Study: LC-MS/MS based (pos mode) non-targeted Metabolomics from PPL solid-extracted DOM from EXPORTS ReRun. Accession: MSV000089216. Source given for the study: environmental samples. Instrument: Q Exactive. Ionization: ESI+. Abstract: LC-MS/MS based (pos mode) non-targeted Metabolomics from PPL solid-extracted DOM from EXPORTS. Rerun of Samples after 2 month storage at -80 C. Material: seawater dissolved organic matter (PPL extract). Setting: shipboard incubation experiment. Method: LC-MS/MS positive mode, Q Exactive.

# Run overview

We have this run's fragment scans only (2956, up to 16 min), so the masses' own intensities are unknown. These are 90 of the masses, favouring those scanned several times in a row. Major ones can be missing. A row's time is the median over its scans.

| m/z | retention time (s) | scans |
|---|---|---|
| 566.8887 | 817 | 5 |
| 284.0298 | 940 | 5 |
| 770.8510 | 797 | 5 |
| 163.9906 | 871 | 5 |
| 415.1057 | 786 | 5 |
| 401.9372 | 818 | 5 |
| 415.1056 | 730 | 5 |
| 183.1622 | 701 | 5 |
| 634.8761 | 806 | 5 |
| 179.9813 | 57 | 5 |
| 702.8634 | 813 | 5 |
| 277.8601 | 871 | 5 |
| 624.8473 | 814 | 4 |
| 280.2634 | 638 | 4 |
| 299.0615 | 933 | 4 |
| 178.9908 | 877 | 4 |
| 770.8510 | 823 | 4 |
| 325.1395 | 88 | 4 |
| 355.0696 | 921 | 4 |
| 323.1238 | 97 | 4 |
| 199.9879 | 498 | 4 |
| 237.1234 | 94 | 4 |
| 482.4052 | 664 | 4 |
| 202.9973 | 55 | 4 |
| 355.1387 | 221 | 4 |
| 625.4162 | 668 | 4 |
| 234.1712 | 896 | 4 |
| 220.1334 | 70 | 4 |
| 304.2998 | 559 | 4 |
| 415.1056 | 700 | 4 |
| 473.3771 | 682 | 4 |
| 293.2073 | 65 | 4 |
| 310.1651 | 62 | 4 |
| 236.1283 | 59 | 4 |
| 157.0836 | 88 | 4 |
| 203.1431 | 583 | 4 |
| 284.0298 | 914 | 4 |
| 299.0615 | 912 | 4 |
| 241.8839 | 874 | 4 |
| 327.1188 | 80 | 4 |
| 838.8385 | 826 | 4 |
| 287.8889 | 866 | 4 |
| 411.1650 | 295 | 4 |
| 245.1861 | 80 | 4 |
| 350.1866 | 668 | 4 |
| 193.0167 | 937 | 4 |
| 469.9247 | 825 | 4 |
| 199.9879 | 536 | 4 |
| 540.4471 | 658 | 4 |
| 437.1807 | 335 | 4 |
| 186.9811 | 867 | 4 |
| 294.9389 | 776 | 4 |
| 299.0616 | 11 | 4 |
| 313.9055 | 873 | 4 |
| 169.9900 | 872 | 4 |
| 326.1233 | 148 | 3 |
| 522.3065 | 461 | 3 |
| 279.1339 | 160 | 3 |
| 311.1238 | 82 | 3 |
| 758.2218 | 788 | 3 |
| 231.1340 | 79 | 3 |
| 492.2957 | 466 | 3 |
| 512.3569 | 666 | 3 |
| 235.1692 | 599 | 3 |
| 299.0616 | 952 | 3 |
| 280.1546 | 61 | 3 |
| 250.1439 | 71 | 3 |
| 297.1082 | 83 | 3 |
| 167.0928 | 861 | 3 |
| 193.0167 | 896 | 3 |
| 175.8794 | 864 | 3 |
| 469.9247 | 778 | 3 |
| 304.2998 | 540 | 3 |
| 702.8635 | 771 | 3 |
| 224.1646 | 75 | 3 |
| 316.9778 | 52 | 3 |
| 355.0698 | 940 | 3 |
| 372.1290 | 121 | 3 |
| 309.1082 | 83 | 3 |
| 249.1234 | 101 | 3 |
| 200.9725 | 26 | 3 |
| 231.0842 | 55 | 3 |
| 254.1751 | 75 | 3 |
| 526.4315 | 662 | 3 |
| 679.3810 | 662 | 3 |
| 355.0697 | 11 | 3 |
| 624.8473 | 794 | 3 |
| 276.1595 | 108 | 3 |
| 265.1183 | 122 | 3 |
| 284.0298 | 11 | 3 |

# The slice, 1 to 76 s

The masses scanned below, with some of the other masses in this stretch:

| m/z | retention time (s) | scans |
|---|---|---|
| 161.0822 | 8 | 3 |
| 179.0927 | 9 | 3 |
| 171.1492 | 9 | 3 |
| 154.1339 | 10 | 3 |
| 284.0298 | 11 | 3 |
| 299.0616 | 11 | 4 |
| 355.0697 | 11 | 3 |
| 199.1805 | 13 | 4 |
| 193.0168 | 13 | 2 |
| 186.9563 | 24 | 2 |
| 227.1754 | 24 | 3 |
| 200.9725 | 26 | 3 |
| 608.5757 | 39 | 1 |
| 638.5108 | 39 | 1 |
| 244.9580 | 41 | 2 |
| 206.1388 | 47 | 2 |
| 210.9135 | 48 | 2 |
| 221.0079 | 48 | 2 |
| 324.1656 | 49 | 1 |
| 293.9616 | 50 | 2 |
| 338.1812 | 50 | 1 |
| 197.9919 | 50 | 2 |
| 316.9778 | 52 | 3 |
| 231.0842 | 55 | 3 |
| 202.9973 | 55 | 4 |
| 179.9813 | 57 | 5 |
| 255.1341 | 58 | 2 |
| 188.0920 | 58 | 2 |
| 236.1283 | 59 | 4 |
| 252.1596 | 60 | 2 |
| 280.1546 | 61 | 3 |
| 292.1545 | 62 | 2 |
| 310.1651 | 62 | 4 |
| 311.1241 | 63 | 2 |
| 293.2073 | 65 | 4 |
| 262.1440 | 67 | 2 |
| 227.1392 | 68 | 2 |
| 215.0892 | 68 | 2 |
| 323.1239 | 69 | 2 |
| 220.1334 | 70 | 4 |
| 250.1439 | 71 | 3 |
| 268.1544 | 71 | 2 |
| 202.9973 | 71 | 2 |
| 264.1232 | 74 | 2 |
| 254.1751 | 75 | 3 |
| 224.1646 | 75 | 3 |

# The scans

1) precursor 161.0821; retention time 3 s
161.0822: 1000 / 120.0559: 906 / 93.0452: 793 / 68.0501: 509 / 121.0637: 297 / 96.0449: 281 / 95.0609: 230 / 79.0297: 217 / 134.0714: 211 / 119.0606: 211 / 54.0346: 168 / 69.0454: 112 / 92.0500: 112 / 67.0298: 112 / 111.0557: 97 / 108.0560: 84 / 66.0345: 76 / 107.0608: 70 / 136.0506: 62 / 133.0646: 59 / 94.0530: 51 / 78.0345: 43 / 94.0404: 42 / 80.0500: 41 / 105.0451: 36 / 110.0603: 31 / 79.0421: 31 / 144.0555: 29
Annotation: Composition C8H9N4+; not identified further.

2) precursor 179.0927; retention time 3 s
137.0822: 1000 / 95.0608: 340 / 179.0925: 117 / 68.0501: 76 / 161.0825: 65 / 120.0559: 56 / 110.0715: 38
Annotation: Composition C8H11N4O+; not identified further.

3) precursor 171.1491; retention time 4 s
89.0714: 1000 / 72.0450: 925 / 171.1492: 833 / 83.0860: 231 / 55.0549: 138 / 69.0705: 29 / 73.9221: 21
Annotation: C9H19N2O+; most likely C9H18N2O as [M+H]+. No structure assigned.
Chance of each structure for C9H18N2O [M+H]+:
14% 3-Cyclohexyl-1,1-dimethylurea, CN(C)C(=O)NC1CCCCC1
86% other

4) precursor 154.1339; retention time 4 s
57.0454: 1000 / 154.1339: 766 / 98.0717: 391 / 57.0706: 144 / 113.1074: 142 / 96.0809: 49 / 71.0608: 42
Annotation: Fragment formulas: 98.0717 C4H8N3+, 57.0706 C4H9+, 57.0454 C2H5N2+. C8H16N3+; most likely C8H15N3 as [M+H]+. No structure assigned.

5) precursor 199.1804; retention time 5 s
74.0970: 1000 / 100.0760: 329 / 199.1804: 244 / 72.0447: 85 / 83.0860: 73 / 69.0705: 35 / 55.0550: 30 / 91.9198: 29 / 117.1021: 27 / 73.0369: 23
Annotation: Assigned ions: 100.0760 C5H10NO+, 83.0860 C6H11+, 74.0970 C4H12N+, 72.0447 C3H6NO+. C11H23N2O+; most likely C11H22N2O as [M+H]+. No structure assigned.
Chance of each structure for C11H22N2O [M+H]+:
20% 3-cyclohexyl-1,1-diethylurea, CCN(CC)C(=O)NC1CCCCC1
80% other

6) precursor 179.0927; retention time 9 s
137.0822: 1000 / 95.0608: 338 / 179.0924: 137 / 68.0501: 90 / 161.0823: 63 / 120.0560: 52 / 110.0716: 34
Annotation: Assigned ions: 137.0822 C6H9N4+, 95.0608 C5H7N2+, 68.0501 C4H6N+. Composition C8H11N4O+; not identified further.

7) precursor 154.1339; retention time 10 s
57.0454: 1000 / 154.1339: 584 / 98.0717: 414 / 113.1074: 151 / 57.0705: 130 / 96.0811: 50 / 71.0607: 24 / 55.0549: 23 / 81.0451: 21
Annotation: C8H16N3+; most likely C8H15N3 as [M+H]+. No structure assigned.

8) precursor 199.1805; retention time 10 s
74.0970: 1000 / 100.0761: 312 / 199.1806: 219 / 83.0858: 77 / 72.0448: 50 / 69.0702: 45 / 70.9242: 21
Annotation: Assigned product ions: 100.0761 C5H10NO+, 83.0858 C6H11+, 74.0970 C4H12N+. C11H23N2O+; most likely C11H22N2O as [M+H]+. No structure assigned.
Chance of each structure for C11H22N2O [M+H]+:
20% 3-cyclohexyl-1,1-diethylurea, CCN(CC)C(=O)NC1CCCCC1
80% other

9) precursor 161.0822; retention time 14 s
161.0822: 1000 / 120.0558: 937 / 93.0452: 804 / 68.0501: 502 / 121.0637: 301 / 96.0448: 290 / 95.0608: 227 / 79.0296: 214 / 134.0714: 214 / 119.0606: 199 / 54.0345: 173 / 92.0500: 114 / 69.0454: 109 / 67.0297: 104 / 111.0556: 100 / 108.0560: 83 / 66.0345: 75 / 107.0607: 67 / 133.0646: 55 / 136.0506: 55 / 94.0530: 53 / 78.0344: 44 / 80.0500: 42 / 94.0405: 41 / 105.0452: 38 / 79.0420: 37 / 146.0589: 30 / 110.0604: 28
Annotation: Composition C8H9N4+; not identified further.

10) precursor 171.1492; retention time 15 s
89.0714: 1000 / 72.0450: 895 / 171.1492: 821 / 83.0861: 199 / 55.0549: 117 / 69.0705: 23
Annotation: Fragment formulas: 89.0714 C3H9N2O+, 83.0861 C6H11+, 72.0450 C3H6NO+. C9H19N2O+; most likely C9H18N2O as [M+H]+. No structure assigned.
Chance of each structure for C9H18N2O [M+H]+:
14% 3-Cyclohexyl-1,1-dimethylurea, CN(C)C(=O)NC1CCCCC1
86% other

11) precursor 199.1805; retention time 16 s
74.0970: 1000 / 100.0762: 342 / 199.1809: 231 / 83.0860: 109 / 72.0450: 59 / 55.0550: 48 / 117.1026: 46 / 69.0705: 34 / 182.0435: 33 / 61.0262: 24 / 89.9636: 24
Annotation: Peaks explained: 100.0762 C5H10NO+, 83.0860 C6H11+, 74.0970 C4H12N+. C11H23N2O+; most likely C11H22N2O as [M+H]+. No structure assigned.
Chance of each structure for C11H22N2O [M+H]+:
20% 3-cyclohexyl-1,1-diethylurea, CCN(CC)C(=O)NC1CCCCC1
80% other

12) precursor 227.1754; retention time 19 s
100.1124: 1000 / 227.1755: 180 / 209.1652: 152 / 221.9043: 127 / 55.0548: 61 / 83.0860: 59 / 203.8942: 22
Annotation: Composition C12H23N2O2+; not identified further.

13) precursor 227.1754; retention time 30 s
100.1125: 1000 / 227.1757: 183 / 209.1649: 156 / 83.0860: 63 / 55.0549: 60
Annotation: Fragment formulas: 209.1649 C12H21N2O+, 100.1125 C6H14N+, 83.0860 C6H11+, 55.0549 C4H7+. Composition C12H23N2O2+; not identified further.

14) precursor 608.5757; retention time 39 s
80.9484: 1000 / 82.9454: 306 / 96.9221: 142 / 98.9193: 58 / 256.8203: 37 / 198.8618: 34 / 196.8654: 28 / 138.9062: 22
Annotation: Reads as inorganic or metal-containing ion.

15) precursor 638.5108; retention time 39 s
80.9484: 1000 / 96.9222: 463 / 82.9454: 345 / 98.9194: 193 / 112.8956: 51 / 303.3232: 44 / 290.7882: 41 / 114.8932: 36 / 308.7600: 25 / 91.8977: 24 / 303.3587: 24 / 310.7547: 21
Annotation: Reads as inorganic or metal-containing ion.

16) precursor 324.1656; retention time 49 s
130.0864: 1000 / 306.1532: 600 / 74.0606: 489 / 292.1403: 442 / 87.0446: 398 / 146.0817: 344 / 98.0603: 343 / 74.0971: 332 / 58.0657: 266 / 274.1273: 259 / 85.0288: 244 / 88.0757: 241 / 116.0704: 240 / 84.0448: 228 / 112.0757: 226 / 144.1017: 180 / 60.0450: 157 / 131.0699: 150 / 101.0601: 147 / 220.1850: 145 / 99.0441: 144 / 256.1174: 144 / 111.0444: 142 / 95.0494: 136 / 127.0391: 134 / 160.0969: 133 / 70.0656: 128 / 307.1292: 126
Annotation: Fragments: 292.1403 C12H22NO7+, 130.0864 C6H12NO2+, 87.0446 C4H7O2+, 74.0606 C3H8NO+. C13H26NO8+; most likely C13H25NO8 as [M+H]+. No structure assigned. Likely class: Organooxygen compounds.

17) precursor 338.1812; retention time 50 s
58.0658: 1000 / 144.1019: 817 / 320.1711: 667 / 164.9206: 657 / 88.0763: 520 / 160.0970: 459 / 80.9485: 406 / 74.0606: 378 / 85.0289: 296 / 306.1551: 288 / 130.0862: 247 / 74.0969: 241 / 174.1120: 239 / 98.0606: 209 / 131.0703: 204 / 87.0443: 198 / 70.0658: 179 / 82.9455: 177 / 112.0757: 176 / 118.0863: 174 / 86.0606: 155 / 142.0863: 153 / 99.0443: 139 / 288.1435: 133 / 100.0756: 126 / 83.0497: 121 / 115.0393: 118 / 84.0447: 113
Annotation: Composition C14H28NO8+; not identified further. Likely class: Organooxygen compounds.

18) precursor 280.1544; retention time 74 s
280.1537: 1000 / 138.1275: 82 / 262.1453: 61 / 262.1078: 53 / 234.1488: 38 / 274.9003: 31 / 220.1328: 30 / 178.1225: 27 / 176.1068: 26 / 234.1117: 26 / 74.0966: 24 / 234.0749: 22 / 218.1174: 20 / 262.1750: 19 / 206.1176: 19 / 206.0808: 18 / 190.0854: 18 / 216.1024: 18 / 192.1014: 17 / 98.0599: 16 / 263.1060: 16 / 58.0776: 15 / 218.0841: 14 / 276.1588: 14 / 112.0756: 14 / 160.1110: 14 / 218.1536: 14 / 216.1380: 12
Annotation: Fragment formulas: 262.1453 C15H20NO3+, 234.1488 C14H20NO2+, 178.1225 C11H16NO+, 138.1275 C9H16N+. Composition C15H22NO4+; not identified further.

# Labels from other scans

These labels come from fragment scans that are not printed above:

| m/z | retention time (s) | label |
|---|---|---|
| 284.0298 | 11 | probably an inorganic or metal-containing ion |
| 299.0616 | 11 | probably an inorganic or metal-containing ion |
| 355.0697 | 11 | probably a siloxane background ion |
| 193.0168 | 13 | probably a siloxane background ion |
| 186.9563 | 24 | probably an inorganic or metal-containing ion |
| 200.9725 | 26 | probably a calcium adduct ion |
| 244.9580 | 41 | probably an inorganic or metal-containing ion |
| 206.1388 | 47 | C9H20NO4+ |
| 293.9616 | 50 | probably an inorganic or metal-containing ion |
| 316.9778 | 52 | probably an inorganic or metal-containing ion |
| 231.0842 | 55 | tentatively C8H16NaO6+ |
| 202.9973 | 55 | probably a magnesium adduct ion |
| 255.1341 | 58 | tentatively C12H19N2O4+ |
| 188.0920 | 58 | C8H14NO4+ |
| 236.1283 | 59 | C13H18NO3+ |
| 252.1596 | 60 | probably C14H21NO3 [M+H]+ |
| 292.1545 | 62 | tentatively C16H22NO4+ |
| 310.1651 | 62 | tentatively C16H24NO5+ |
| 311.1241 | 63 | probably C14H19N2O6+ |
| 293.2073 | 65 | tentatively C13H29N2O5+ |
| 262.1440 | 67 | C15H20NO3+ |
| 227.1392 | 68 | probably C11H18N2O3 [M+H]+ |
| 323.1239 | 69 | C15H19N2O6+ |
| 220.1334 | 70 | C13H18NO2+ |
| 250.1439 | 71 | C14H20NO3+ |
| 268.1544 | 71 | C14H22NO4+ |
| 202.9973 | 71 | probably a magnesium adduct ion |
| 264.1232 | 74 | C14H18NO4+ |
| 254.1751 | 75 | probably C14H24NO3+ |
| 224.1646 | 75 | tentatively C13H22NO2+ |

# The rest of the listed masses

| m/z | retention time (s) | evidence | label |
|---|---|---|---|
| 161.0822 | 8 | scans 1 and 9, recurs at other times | C8H9N4+ (perhaps background, or a peak's tail) |
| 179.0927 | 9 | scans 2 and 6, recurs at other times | C8H11N4O+ (perhaps background, or a peak's tail) |
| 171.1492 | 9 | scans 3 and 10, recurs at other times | probably C9H18N2O [M+H]+ (perhaps background, or a peak's tail) |
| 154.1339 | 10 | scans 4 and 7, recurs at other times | probably C8H15N3 [M+H]+ (perhaps background, or a peak's tail) |
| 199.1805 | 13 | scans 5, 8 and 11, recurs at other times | probably C11H22N2O [M+H]+ (perhaps background, or a peak's tail) |
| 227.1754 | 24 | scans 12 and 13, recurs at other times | C12H23N2O2+ (perhaps background, or a peak's tail) |
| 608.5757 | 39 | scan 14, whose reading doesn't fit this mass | unknown |
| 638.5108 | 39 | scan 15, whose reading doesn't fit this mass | unknown |
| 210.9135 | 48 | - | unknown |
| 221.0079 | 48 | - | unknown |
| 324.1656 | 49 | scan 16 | probably C13H25NO8 [M+H]+ |
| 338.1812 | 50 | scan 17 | C14H28NO8+ |
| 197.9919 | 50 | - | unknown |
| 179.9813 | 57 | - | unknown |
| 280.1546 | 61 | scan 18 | C15H22NO4+ |
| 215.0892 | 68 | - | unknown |